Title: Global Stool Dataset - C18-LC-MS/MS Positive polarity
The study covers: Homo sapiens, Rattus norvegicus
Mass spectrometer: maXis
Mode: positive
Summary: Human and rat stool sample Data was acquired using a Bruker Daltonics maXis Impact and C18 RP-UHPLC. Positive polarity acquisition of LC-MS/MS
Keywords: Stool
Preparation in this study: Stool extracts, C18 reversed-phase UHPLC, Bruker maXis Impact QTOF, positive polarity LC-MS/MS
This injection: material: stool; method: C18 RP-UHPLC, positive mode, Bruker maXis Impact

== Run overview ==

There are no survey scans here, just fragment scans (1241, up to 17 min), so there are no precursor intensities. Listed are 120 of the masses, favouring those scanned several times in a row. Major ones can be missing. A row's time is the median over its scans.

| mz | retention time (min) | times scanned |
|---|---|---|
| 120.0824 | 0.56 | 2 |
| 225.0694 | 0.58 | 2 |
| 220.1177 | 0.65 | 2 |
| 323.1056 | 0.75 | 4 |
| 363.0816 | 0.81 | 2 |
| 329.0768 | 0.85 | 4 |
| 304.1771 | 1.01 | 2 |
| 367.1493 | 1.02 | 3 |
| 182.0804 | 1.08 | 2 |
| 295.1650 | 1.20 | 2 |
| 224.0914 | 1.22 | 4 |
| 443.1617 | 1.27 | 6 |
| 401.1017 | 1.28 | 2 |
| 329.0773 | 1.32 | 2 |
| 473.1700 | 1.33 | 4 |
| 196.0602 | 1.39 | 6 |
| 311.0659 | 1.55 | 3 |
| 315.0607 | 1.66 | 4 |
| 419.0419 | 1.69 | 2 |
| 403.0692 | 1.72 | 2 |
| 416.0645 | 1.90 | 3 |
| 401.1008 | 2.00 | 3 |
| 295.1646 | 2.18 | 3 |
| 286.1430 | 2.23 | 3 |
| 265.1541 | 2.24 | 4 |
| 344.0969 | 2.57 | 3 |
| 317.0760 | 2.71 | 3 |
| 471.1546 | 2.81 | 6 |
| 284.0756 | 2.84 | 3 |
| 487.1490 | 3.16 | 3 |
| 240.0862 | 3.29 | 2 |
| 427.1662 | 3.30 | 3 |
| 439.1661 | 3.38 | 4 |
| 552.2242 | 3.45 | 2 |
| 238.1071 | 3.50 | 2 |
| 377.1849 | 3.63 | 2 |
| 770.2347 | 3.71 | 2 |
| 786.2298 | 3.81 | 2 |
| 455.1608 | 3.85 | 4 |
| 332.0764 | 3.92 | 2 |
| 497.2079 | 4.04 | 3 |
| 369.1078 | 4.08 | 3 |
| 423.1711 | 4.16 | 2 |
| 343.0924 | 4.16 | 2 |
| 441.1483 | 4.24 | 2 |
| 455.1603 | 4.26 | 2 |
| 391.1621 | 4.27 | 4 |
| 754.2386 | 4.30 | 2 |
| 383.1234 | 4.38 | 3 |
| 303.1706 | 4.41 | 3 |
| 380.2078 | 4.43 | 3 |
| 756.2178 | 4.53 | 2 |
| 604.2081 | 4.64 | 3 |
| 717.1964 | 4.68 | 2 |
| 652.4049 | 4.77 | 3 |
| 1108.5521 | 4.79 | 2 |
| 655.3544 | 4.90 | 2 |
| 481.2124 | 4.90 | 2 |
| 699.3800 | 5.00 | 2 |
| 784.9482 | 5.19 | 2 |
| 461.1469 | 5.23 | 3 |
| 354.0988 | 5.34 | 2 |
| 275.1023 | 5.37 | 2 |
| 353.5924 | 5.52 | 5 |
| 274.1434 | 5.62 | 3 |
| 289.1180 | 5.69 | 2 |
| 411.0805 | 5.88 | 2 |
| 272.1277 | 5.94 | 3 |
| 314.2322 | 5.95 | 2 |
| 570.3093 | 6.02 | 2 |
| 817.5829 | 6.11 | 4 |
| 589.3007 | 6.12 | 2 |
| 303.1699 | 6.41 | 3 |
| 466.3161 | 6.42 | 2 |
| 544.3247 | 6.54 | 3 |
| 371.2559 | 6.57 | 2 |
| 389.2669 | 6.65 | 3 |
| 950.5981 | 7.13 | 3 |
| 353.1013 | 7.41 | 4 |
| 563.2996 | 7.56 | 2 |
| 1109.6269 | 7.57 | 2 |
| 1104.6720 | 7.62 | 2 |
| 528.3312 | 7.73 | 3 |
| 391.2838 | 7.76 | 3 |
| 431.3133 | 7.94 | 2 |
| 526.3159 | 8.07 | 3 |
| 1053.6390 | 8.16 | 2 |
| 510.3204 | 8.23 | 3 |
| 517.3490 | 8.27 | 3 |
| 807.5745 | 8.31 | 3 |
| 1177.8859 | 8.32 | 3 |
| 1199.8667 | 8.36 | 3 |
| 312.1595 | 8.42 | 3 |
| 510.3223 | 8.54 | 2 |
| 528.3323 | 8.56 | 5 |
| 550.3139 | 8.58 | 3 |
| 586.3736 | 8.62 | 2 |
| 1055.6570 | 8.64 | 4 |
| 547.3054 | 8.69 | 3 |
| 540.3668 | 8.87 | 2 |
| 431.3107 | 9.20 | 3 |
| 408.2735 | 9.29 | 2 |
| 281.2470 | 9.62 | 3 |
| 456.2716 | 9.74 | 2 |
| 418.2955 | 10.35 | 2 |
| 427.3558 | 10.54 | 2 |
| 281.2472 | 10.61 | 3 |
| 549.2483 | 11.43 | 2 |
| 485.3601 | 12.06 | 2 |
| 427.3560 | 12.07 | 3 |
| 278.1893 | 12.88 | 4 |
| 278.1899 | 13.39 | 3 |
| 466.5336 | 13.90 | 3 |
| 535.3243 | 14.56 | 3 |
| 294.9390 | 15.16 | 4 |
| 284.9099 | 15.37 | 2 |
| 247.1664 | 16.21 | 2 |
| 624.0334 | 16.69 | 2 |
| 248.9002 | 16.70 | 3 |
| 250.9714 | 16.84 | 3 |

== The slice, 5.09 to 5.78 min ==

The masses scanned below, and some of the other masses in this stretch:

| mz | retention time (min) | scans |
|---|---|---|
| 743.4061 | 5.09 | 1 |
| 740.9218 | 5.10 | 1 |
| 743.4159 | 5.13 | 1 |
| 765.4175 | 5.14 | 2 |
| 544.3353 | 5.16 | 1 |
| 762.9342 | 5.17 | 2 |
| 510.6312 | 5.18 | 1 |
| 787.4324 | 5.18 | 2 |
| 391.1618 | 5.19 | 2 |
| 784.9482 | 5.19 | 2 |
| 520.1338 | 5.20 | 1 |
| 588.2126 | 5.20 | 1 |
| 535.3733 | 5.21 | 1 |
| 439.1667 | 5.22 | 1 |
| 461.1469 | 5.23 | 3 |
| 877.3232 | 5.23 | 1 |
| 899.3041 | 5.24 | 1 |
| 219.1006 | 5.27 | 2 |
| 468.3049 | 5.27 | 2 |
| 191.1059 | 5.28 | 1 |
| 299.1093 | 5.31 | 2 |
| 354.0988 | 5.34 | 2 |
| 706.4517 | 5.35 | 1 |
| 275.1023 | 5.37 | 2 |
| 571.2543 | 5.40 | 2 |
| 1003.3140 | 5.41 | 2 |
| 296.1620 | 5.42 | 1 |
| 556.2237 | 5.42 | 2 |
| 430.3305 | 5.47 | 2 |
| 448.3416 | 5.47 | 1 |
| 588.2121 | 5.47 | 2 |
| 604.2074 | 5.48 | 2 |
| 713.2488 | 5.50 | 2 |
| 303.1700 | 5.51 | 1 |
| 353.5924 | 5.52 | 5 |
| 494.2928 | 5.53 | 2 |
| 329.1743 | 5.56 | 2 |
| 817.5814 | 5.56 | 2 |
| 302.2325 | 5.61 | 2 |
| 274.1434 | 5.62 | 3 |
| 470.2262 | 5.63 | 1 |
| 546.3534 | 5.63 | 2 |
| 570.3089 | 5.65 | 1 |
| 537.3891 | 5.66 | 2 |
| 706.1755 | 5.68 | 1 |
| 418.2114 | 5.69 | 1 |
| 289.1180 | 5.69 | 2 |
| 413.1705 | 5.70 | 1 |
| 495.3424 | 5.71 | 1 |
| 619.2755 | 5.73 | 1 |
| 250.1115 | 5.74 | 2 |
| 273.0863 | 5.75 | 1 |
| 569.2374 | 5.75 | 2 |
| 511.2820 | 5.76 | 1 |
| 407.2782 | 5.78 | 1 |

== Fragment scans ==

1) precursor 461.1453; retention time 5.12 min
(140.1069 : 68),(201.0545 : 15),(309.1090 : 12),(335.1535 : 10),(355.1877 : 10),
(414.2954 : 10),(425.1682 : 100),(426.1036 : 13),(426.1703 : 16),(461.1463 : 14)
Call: Best ion formula, uncertain: C18H31ClN2NaO6S+. This scan alone may not settle the call. Estimated probability 0.71.
Peak formulas, by exact mass:
m/z 140.1069 C8H14NO+
m/z 355.1877 C14H31N2O6S+ (C4ClNa lost)
m/z 425.1682 C18H30N2NaO6S+ (HCl lost)
m/z 461.1463 C18H31ClN2NaO6S+ (precursor)

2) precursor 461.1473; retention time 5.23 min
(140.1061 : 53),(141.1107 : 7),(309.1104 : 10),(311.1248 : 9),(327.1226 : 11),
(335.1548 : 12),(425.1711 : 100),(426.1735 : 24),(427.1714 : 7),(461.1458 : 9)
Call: C18H31ClN2NaO6S+; most likely C18H31ClN2O6S as [M+Na]+. No structure assigned. Estimated probability 0.77. Class: Carboxylic acids and derivatives.
Peak formulas, by exact mass:
m/z 140.1061 C8H14NO+
m/z 335.1548 C15H28ClN2O2S+ (C3H3NaO4 lost)
m/z 425.1711 C18H30N2NaO6S+ (HCl lost)
m/z 461.1458 C18H31ClN2NaO6S+ (precursor)
Possible structures for C18H31ClN2O6S [M+Na]+ (probability):
CSC1OC(C(NC(=O)C2CC(CC(C)=O)CN2C)C(C)Cl)C(O)C(O)C1O (in silico): 5%
CSC1OC(C(NC(=O)C2CC(=CCCO)CN2C)C(C)Cl)C(O)C(O)C1O (in silico): 5%
CSC1OC(C(NC(=O)C2NCC3CCCCOC32)C(C)Cl)C(O)C(O)C1O: 3%
something else: 87%

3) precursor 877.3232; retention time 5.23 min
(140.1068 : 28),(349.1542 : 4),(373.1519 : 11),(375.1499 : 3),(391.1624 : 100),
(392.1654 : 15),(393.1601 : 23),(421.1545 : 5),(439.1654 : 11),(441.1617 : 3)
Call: Best ion formula, uncertain: C36H63Cl2N4O12S2+. Estimated probability 0.68.
Peak formulas, by exact mass:
m/z 140.1068 C8H14NO+
Possible structures for C18H31ClN2O6S [2M+H]+ (probability):
CSC1OC(C(NC(=O)C2NCC3CCCCOC32)C(C)Cl)C(O)C(O)C1O: 18%
CCCC1CC(C(=O)NC(C(C)Cl)C2OC(SC)C(O)C(O)C2O)N(C)C1=O: 14%
CSC1OC(C(NC(=O)C2CC(CC(C)=O)CN2C)C(C)Cl)C(O)C(O)C1O (in silico): 3%
something else: 65%

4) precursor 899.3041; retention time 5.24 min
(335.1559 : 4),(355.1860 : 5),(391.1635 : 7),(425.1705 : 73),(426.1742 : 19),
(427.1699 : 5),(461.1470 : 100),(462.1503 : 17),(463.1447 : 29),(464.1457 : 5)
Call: Appears at about the same time as scan 2, and together they fit one molecule, C18H31ClN2O6S, as [M+Na]+ there and [2M+Na]+ here. That would make the ion C36H62Cl2N4NaO12S2+.

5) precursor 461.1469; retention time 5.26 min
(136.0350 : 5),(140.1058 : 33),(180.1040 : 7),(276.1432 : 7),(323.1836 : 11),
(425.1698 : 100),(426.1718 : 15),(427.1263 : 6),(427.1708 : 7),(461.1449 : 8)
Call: C18H31ClN2NaO6S+; most likely C18H31ClN2O6S as [M+Na]+. No structure assigned. Estimated probability 0.75. Class: Carboxylic acids and derivatives.
Peak formulas, by exact mass:
m/z 140.1058 C8H14NO+
m/z 180.1040 C7H18NO2S+
m/z 276.1432 C12H22NO6+ (C6H9ClNNaS lost)
m/z 425.1698 C18H30N2NaO6S+ (HCl lost)
m/z 461.1449 C18H31ClN2NaO6S+ (precursor)
Possible structures for C18H31ClN2O6S [M+Na]+ (probability):
CSC1OC(C(NC(=O)C2CC(CC(C)=O)CN2C)C(C)Cl)C(O)C(O)C1O (in silico): 5%
CSC1OC(C(NC(=O)C2CC(=CCCO)CN2C)C(C)Cl)C(O)C(O)C1O (in silico): 5%
CSC1OC(C(NC(=O)C2NCC3CCCCOC32)C(C)Cl)C(O)C(O)C1O: 3%
something else: 87%

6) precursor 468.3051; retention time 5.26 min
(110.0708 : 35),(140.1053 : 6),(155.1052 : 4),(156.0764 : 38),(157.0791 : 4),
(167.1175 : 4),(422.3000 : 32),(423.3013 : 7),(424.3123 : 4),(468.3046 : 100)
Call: C24H42N3O6+; most likely C24H41N3O6 as [M+H]+. No structure assigned. Estimated probability 0.91.
Peak formulas, by exact mass:
m/z 110.0708 C5H8N3+
m/z 156.0764 C6H10N3O2+
m/z 167.1175 C9H15N2O+
m/z 422.3000 C23H40N3O4+ (CH2O2 lost)
m/z 468.3046 C24H42N3O6+ (precursor)

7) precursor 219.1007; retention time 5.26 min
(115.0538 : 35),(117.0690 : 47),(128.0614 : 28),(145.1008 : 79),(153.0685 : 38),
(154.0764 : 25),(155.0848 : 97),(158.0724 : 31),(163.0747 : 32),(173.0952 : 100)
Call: C13H15O3+; most likely C13H14O3 as [M+H]+. No structure assigned. Estimated probability 0.99.
Peak formulas, by exact mass:
m/z 115.0538 C9H7+ (C4H8O3 lost)
m/z 117.0690 C9H9+ (C4H6O3 lost)
m/z 128.0614 C10H8+•
m/z 145.1008 C11H13+ (C2H2O3 lost)
m/z 154.0764 C12H10+•
m/z 155.0848 C12H11+ (CH2O2 + H2O lost)
m/z 158.0724 C11H10O+•
m/z 163.0747 C10H11O2+ (C3H4O lost)
m/z 173.0952 C12H13O+ (CH2O2 lost)
Possible structures for C13H14O3 [M+H]+ (probability):
2-(2-methyl-3-oxo-1,2-dihydroinden-5-yl)propanoic acid, CC1Cc2ccc(C(C)C(=O)O)cc2C1=O: 13%
something else: 87%

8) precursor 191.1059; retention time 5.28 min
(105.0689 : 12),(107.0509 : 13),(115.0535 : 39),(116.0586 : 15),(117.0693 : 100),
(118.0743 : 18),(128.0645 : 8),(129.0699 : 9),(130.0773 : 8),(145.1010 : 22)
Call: The ion is C12H15O2+. Estimated probability 1.00.
Peak formulas, by exact mass:
m/z 105.0689 C8H9+ (C4H6O2 lost)
m/z 115.0535 C9H7+ (C3H8O2 lost)
m/z 117.0693 C9H9+ (C3H6O2 lost)
m/z 129.0699 C10H9+ (C2H6O2 lost)
m/z 145.1010 C11H13+ (CH2O2 lost)

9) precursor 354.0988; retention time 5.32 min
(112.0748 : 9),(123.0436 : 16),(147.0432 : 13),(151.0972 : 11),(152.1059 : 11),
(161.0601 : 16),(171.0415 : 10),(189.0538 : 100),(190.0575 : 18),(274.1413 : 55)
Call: C16H20NO6S+; most likely C16H19NO6S as [M+H]+. No structure assigned. Estimated probability 0.97.
Peak formulas, by exact mass:
m/z 112.0748 C6H10NO+
m/z 123.0436 C7H7O2+
m/z 147.0432 C9H7O2+
m/z 152.1059 C9H14NO+
m/z 161.0601 C10H9O2+ (C6H11NO4S lost)
m/z 189.0538 C11H9O3+ (C5H11NO3S lost)
Possible structures for C16H19NO6S [M+H]+ (probability):
O=C(C=CC=Cc1ccc(O)c(OS(=O)(=O)O)c1)N1CCCCC1 (in silico): 8%
O=C(C=CC=Cc1ccc(OS(=O)(=O)O)c(O)c1)N1CCCCC1 (in silico): 7%
something else: 85%

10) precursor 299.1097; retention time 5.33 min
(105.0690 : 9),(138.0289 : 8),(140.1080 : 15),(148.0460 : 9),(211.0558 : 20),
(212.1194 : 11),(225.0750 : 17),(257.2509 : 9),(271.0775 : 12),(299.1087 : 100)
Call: Best ion formula, uncertain: C12H20NaO7+.

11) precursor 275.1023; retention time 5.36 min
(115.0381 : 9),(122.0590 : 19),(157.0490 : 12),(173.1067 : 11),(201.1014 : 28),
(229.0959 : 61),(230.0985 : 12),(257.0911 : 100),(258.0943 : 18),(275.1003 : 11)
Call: C14H15N2O4+; most likely C14H14N2O4 as [M+H]+. No structure assigned. Estimated probability 0.94. Class: Pyridines and derivatives.
Peak formulas, by exact mass:
m/z 115.0381 C5H7O3+ (C9H8N2O lost)
m/z 122.0590 C7H8NO+ (C7H7NO3 lost)
m/z 157.0490 C7H9O4+ (C7H6N2 lost)
m/z 173.1067 C11H13N2+ (C3H2O4 lost)
m/z 201.1014 C12H13N2O+ (C2H2O3 lost)
m/z 229.0959 C13H13N2O2+ (CH2O2 lost)
m/z 257.0911 C14H13N2O3+ (H2O lost)
m/z 275.1003 C14H15N2O4+ (precursor)

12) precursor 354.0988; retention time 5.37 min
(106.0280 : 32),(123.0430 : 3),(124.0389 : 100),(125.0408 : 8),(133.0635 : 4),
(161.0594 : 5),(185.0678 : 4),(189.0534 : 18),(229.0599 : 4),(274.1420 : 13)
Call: C16H20NO6S+; most likely C16H19NO6S as [M+H]+. No structure assigned. This scan alone may not settle the call. Estimated probability 0.81.
Peak formulas, by exact mass:
m/z 106.0280 C6H4NO+
m/z 124.0389 C6H6NO2+
m/z 161.0594 C10H9O2+ (C6H11NO4S lost)
m/z 189.0534 C11H9O3+ (C5H11NO3S lost)
m/z 274.1420 C16H20NO3+ (SO3 lost)
Possible structures for C16H19NO6S [M+H]+ (probability):
O=C(C=CC=Cc1ccc(O)c(OS(=O)(=O)O)c1)N1CCCCC1 (in silico): 7%
O=C(C=CC=Cc1ccc(OS(=O)(=O)O)c(O)c1)N1CCCCC1 (in silico): 6%
something else: 87%

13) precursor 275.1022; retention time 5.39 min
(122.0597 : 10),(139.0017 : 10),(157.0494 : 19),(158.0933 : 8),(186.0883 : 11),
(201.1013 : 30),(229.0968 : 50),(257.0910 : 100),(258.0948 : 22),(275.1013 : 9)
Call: C14H15N2O4+; most likely C14H14N2O4 as [M+H]+. No structure assigned. Estimated probability 0.93. Class: Pyridines and derivatives.
Peak formulas, by exact mass:
m/z 122.0597 C7H8NO+ (C7H7NO3 lost)
m/z 157.0494 C7H9O4+ (C7H6N2 lost)
m/z 201.1013 C12H13N2O+ (C2H2O3 lost)
m/z 229.0968 C13H13N2O2+ (CH2O2 lost)
m/z 257.0910 C14H13N2O3+ (H2O lost)
m/z 275.1013 C14H15N2O4+ (precursor)

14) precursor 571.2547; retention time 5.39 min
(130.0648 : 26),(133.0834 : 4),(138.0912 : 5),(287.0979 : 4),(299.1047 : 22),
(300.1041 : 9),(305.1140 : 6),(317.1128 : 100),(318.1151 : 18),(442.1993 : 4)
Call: C32H35N4O6+; most likely C32H34N4O6 as [M+H]+. No structure assigned. Estimated probability 0.79.
Peak formulas, by exact mass:
m/z 130.0648 C9H8N+
m/z 138.0912 C8H12NO+
m/z 305.1140 C15H17N2O5+
m/z 317.1128 C16H17N2O5+

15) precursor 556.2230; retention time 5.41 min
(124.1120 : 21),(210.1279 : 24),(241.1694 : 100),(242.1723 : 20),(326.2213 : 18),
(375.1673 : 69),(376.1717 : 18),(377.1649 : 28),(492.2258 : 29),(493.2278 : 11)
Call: By mass alone: 124.1120 C8H14N+. Formula: undetermined. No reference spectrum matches.

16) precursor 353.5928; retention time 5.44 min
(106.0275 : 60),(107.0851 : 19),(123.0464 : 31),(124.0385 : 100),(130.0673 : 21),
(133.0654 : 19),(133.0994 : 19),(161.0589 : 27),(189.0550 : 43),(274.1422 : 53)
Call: By mass alone: 107.0851 C8H11+. Formula: undetermined. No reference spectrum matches.

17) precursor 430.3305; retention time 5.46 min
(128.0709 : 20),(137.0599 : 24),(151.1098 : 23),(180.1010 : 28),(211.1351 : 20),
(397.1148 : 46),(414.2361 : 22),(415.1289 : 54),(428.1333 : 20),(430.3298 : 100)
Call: Best ion formula, uncertain: C27H44NO3+. Much of the strong signal is not assigned to this ion.

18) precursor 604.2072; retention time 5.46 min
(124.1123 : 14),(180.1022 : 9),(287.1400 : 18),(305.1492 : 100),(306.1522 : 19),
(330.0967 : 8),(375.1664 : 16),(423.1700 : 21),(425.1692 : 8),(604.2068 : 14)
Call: By mass alone: 124.1123 C8H14N+. Candidate ion formulas, none certain: C35H30N3O7+ 0.12. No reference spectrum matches.

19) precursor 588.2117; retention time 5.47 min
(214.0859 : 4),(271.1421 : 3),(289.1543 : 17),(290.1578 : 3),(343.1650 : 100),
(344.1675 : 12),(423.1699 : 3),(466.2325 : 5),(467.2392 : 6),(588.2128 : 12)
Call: Formula: undetermined. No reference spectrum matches.

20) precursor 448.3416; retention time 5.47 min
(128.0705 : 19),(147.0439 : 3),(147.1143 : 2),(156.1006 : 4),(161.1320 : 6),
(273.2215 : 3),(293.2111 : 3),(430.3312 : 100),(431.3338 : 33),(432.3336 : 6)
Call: The ion is C27H46NO4+. Estimated probability 1.00. Class: Steroids and steroid derivatives.
Peak formulas, by exact mass:
m/z 128.0705 C6H10NO2+
m/z 161.1320 C12H17+
m/z 430.3312 C27H44NO3+ (H2O lost)

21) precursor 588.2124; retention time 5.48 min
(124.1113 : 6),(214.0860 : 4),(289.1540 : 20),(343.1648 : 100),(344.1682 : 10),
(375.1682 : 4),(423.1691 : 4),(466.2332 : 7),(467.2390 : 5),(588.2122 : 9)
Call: By mass alone: 124.1113 C8H14N+. Formula: undetermined. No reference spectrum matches.

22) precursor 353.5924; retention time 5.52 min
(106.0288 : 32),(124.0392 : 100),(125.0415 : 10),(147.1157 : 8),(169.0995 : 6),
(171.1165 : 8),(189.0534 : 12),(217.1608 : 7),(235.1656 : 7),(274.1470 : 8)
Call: By mass alone: 147.1157 C11H15+, 124.0392 C6H6NO2+. Formula: undetermined. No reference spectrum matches.

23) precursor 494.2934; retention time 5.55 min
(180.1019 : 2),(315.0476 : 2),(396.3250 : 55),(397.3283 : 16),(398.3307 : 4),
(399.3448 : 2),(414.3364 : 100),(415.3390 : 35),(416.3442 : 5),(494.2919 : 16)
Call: C27H44NO5S+; most likely C27H43NO5S as [M+H]+. No structure assigned. Estimated probability 0.81.
Peak formulas, by exact mass:
m/z 396.3250 C27H42NO+ (H2O4S lost)
m/z 414.3364 C27H44NO2+ (SO3 lost)
m/z 494.2919 C27H44NO5S+ (precursor)

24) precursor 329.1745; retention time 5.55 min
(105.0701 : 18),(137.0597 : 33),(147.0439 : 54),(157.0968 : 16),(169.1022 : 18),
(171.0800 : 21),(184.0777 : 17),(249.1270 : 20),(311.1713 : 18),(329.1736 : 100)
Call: C20H25O4+; most likely C20H24O4 as [M+H]+. No structure assigned.

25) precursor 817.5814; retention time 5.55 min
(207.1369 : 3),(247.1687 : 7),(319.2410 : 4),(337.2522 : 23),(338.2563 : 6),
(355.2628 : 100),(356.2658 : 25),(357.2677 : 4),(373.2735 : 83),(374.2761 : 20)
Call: The ion is C48H81O10+. Estimated probability 1.00. Class: Steroids and steroid derivatives.
Peak formulas, by exact mass:
m/z 247.1687 C16H23O2+
m/z 319.2410 C24H31+
m/z 337.2522 C24H33O+
m/z 355.2628 C24H35O2+
m/z 373.2735 C24H37O3+

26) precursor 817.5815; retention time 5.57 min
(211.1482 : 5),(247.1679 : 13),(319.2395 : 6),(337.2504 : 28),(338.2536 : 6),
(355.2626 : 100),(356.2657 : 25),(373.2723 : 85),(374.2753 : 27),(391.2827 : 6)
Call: The ion is C48H81O10+. Estimated probability 1.00. Class: Steroids and steroid derivatives.
Peak formulas, by exact mass:
m/z 211.1482 C16H19+
m/z 247.1679 C16H23O2+
m/z 319.2395 C24H31+
m/z 337.2504 C24H33O+
m/z 355.2626 C24H35O2+
m/z 373.2723 C24H37O3+
m/z 391.2827 C24H39O4+

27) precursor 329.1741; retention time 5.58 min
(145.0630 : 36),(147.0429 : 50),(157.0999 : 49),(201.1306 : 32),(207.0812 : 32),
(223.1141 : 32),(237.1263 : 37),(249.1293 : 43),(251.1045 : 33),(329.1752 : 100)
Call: Best ion formula, uncertain: C20H25O4+. Much of the strong signal is not assigned to this ion.

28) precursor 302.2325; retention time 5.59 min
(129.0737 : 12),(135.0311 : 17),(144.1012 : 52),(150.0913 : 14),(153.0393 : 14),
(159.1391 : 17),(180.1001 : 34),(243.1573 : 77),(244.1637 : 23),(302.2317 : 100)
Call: Tentatively the lipid CAR 9:0 (C16H31NO4, [M+H]+).

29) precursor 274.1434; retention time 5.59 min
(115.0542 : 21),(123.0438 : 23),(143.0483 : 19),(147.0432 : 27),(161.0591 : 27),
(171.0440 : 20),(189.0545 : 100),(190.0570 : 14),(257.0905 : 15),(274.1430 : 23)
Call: The ion is C16H20NO3+. Estimated probability 1.00.
Peak formulas, by exact mass:
m/z 115.0542 C9H7+ (C7H13NO3 lost)
m/z 123.0438 C7H7O2+ (C9H13NO lost)
m/z 143.0483 C10H7O+ (C6H13NO2 lost)
m/z 147.0432 C9H7O2+ (C7H13NO lost)
m/z 161.0591 C10H9O2+ (C6H11NO lost)
m/z 171.0440 C11H7O2+ (C5H13NO lost)
m/z 189.0545 C11H9O3+ (C5H11N lost)
m/z 274.1430 C16H20NO3+ (precursor)

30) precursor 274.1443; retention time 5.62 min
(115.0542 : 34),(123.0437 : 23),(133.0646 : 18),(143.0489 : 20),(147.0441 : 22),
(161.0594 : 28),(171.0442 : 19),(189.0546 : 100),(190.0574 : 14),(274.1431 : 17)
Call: The ion is C16H20NO3+. Estimated probability 1.00.
Peak formulas, by exact mass:
m/z 115.0542 C9H7+ (C7H13NO3 lost)
m/z 123.0437 C7H7O2+ (C9H13NO lost)
m/z 133.0646 C9H9O+ (C7H11NO2 lost)
m/z 143.0489 C10H7O+ (C6H13NO2 lost)
m/z 147.0441 C9H7O2+ (C7H13NO lost)
m/z 161.0594 C10H9O2+ (C6H11NO lost)
m/z 171.0442 C11H7O2+ (C5H13NO lost)
m/z 189.0546 C11H9O3+ (C5H11N lost)
m/z 274.1431 C16H20NO3+ (precursor)

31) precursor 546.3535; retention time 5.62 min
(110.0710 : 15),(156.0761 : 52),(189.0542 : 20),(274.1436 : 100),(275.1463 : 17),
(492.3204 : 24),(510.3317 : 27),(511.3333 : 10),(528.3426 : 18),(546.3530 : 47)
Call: C30H48N3O6+; most likely C30H47N3O6 as [M+H]+. No structure assigned. This scan alone may not settle the call. Estimated probability 0.78.
Peak formulas, by exact mass:
m/z 110.0710 C5H8N3+
m/z 156.0761 C6H10N3O2+
m/z 189.0542 C11H9O3+
m/z 274.1436 C16H20NO3+
m/z 492.3204 C30H42N3O3+ (3 H2O lost)
m/z 510.3317 C30H44N3O4+ (2 H2O lost)
m/z 528.3426 C30H46N3O5+ (H2O lost)
m/z 546.3530 C30H48N3O6+ (precursor)
Possible structures for C30H47N3O6 [M+H]+ (probability):
CC(CCC(=O)O)C1CCC2C3C(O)CC4CC(NC(Cc5cnc[nH]5)C(=O)O)CCC4(C)C3CC(O)C12C: 23%
His-CA, CC(CCC(=O)NC(Cc1cnc[nH]1)C(=O)O)C1CCC2C3C(O)CC4CC(O)CCC4(C)C3CC(O)C12C: 20%
CC(CCC(=O)c1ncc(CC(N)C(=O)O)[nH]1)C1CCC2C3C(O)CC4CC(O)CCC4(C)C3CC(O)C12C: 4%
something else: 53%

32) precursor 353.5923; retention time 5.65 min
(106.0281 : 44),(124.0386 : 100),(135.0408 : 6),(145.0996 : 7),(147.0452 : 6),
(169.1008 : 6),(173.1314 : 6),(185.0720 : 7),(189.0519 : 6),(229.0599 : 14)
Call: Formula: undetermined. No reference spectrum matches.

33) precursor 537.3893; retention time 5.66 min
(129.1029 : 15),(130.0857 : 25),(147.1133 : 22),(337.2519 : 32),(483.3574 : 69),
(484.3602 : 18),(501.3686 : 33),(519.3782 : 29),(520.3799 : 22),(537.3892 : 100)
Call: C30H53N2O6+; most likely C30H52N2O6 as [M+H]+. No structure assigned. Estimated probability 0.95. Class: Steroids and steroid derivatives.
Peak formulas, by exact mass:
m/z 130.0857 C6H12NO2+
m/z 147.1133 C6H15N2O2+
m/z 483.3574 C30H47N2O3+ (3 H2O lost)
m/z 501.3686 C30H49N2O4+ (2 H2O lost)
m/z 519.3782 C30H51N2O5+ (H2O lost)
m/z 537.3892 C30H53N2O6+ (precursor)

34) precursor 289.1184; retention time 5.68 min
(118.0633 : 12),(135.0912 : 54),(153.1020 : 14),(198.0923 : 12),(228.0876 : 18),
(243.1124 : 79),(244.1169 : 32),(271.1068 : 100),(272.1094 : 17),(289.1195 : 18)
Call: C15H17N2O4+; most likely C15H16N2O4 as [M+H]+. No structure assigned. Estimated probability 0.96. Class: Organooxygen compounds.
Peak formulas, by exact mass:
m/z 135.0912 C8H11N2+ (C7H6O4 lost)
m/z 153.1020 C8H13N2O+ (C7H4O3 lost)
m/z 228.0876 C13H12N2O2+•
m/z 243.1124 C14H15N2O2+ (CH2O2 lost)
m/z 271.1068 C15H15N2O3+ (H2O lost)
m/z 289.1195 C15H17N2O4+ (precursor)

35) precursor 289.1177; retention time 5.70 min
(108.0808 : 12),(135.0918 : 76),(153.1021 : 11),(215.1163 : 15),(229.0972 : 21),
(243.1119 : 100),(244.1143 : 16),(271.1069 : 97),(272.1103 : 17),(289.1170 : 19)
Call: C15H17N2O4+; most likely C15H16N2O4 as [M+H]+. No structure assigned. Estimated probability 0.96. Class: Organooxygen compounds.
Peak formulas, by exact mass:
m/z 108.0808 C7H10N+ (C8H7NO4 lost)
m/z 135.0918 C8H11N2+ (C7H6O4 lost)
m/z 153.1021 C8H13N2O+ (C7H4O3 lost)
m/z 215.1163 C13H15N2O+ (C2H2O3 lost)
m/z 229.0972 C13H13N2O2+ (C2H4O2 lost)
m/z 243.1119 C14H15N2O2+ (CH2O2 lost)
m/z 271.1069 C15H15N2O3+ (H2O lost)
m/z 289.1170 C15H17N2O4+ (precursor)

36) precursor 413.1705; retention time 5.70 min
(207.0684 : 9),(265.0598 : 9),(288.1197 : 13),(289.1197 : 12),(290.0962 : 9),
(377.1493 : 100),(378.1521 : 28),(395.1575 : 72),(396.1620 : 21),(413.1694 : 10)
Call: C22H25N2O6+; most likely C22H24N2O6 as [M+H]+. No structure assigned. Estimated probability 0.70.
Peak formulas, by exact mass:
m/z 265.0598 C15H9N2O3+ (C7H16O3 lost)
m/z 377.1493 C22H21N2O4+ (2 H2O lost)
m/z 395.1575 C22H23N2O5+ (H2O lost)
m/z 413.1694 C22H25N2O6+ (precursor)

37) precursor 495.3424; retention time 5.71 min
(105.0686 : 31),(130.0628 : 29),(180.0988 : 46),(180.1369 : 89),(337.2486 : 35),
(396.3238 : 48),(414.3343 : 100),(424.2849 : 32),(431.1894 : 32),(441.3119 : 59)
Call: The ion is C27H47N2O6+. This scan alone may not settle the call.

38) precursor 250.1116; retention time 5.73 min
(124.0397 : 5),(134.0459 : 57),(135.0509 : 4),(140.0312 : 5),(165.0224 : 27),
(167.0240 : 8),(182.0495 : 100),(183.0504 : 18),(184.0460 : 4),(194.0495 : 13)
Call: Best ion formula, uncertain: C11H16N5S+. This scan alone may not settle the call. Estimated probability 0.72.
Peak formulas, by exact mass:
m/z 134.0459 C5H4N5+ (C6H12S lost)
m/z 165.0224 C6H5N4S+ (C5H11N lost)
m/z 182.0495 C6H8N5S+ (C5H8 lost)
m/z 194.0495 C7H8N5S+ (C4H8 lost)
Possible structures for C11H15N5S [M+H]+ (probability):
N-(3-methylbut-2-enyl)-2-methylsulfanyl-7H-purin-6-amine, CSc1nc(NCC=C(C)C)c2[nH]cnc2n1: 25%
2-methylsulfanyl-N-pent-1-enyl-7H-purin-6-amine, CCCC=CNc1nc(SC)nc2nc[nH]c12: 3%
something else: 72%

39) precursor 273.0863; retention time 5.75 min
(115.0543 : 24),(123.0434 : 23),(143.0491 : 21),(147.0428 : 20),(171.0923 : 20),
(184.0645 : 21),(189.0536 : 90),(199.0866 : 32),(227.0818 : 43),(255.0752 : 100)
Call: C14H13N2O4+; most likely C14H12N2O4 as [M+H]+. No structure assigned. Estimated probability 0.72.
Peak formulas, by exact mass:
m/z 115.0543 C9H7+ (C5H6N2O4 lost)
m/z 123.0434 C7H7O2+ (C7H6N2O2 lost)
m/z 143.0491 C10H7O+ (C4H6N2O3 lost)
m/z 147.0428 C9H7O2+ (C5H6N2O2 lost)
m/z 189.0536 C11H9O3+ (C3H4N2O lost)
m/z 199.0866 C12H11N2O+ (C2H2O3 lost)
m/z 227.0818 C13H11N2O2+ (CH2O2 lost)
m/z 255.0752 C14H11N2O3+ (H2O lost)

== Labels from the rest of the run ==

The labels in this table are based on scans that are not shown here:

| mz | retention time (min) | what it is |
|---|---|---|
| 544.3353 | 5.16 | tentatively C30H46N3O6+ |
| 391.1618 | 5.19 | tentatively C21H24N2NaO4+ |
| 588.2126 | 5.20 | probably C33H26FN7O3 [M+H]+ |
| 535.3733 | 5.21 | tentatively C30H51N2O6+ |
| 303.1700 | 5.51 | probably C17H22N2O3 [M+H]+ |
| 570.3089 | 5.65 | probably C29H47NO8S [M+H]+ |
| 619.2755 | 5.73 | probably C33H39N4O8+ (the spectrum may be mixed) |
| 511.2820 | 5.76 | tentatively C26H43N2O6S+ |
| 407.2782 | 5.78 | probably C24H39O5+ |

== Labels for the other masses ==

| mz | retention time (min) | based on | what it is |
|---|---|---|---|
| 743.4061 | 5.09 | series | probably an ethoxylated polymer, one of a series 44.026 Da apart in neutral mass |
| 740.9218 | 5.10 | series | probably an ethoxylated polymer, one of a series 44.026 Da apart in neutral mass |
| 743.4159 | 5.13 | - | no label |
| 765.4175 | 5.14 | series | probably an ethoxylated polymer, one of a series 44.026 Da apart in neutral mass |
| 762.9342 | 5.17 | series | probably an ethoxylated polymer, one of a series 44.026 Da apart in neutral mass |
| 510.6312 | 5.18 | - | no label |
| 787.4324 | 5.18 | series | probably an ethoxylated polymer, one of a series 44.026 Da apart in neutral mass |
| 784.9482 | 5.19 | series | probably an ethoxylated polymer, one of a series 44.026 Da apart in neutral mass |
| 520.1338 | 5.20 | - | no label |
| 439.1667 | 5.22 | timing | probably [M+H]+ of the molecule that gives 461.1469 (C18H31ClN2O6S) |
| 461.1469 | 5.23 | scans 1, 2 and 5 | probably C18H31ClN2O6S [M+Na]+ |
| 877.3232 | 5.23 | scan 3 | tentatively C36H63Cl2N4O12S2+ |
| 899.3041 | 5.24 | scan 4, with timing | probably [2M+Na]+ of the molecule that gives 461.1469 (C18H31ClN2O6S) |
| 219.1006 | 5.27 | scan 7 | probably C13H14O3 [M+H]+ |
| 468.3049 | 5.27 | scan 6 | probably C24H41N3O6 [M+H]+ |
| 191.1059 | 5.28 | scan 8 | C12H15O2+ |
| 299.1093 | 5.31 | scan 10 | tentatively C12H20NaO7+ |
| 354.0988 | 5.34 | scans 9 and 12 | probably C16H19NO6S [M+H]+ |
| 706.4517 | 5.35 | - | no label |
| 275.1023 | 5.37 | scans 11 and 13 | probably C14H14N2O4 [M+H]+ |
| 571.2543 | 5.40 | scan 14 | probably C32H34N4O6 [M+H]+ |
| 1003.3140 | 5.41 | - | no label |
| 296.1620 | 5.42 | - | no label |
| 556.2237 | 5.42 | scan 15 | no label |
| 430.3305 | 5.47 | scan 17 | tentatively C27H44NO3+ (the spectrum may be mixed) |
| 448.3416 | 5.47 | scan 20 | C27H46NO4+ |
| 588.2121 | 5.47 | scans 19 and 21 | no label |
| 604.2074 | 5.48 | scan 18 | no label |
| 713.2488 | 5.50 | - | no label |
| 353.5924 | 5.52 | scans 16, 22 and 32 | no label |
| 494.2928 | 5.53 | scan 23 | probably C27H43NO5S [M+H]+ |
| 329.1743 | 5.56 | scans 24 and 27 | probably C20H24O4 [M+H]+ |
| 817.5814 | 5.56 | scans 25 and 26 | C48H81O10+ |
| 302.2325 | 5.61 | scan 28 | tentatively CAR 9:0, C16H31NO4 [M+H]+ |
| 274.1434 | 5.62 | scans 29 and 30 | C16H20NO3+ |
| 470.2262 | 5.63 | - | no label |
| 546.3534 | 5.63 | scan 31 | probably C30H47N3O6 [M+H]+ |
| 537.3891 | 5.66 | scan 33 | probably C30H52N2O6 [M+H]+ |
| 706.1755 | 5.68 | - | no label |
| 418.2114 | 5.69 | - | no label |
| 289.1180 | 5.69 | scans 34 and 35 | probably C15H16N2O4 [M+H]+ |
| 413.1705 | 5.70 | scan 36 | probably C22H24N2O6 [M+H]+ |
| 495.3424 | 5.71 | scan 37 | probably C27H47N2O6+ |
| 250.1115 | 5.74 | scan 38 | tentatively C11H16N5S+ |
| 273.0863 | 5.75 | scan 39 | probably C14H12N2O4 [M+H]+ |
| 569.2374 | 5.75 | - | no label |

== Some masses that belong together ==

- At 5.23 min, 3 masses probably come from one molecule, C18H31ClN2O6S: 461.1469 [M+Na]+, 439.1667 [M+H]+ and 899.3041 [2M+Na]+.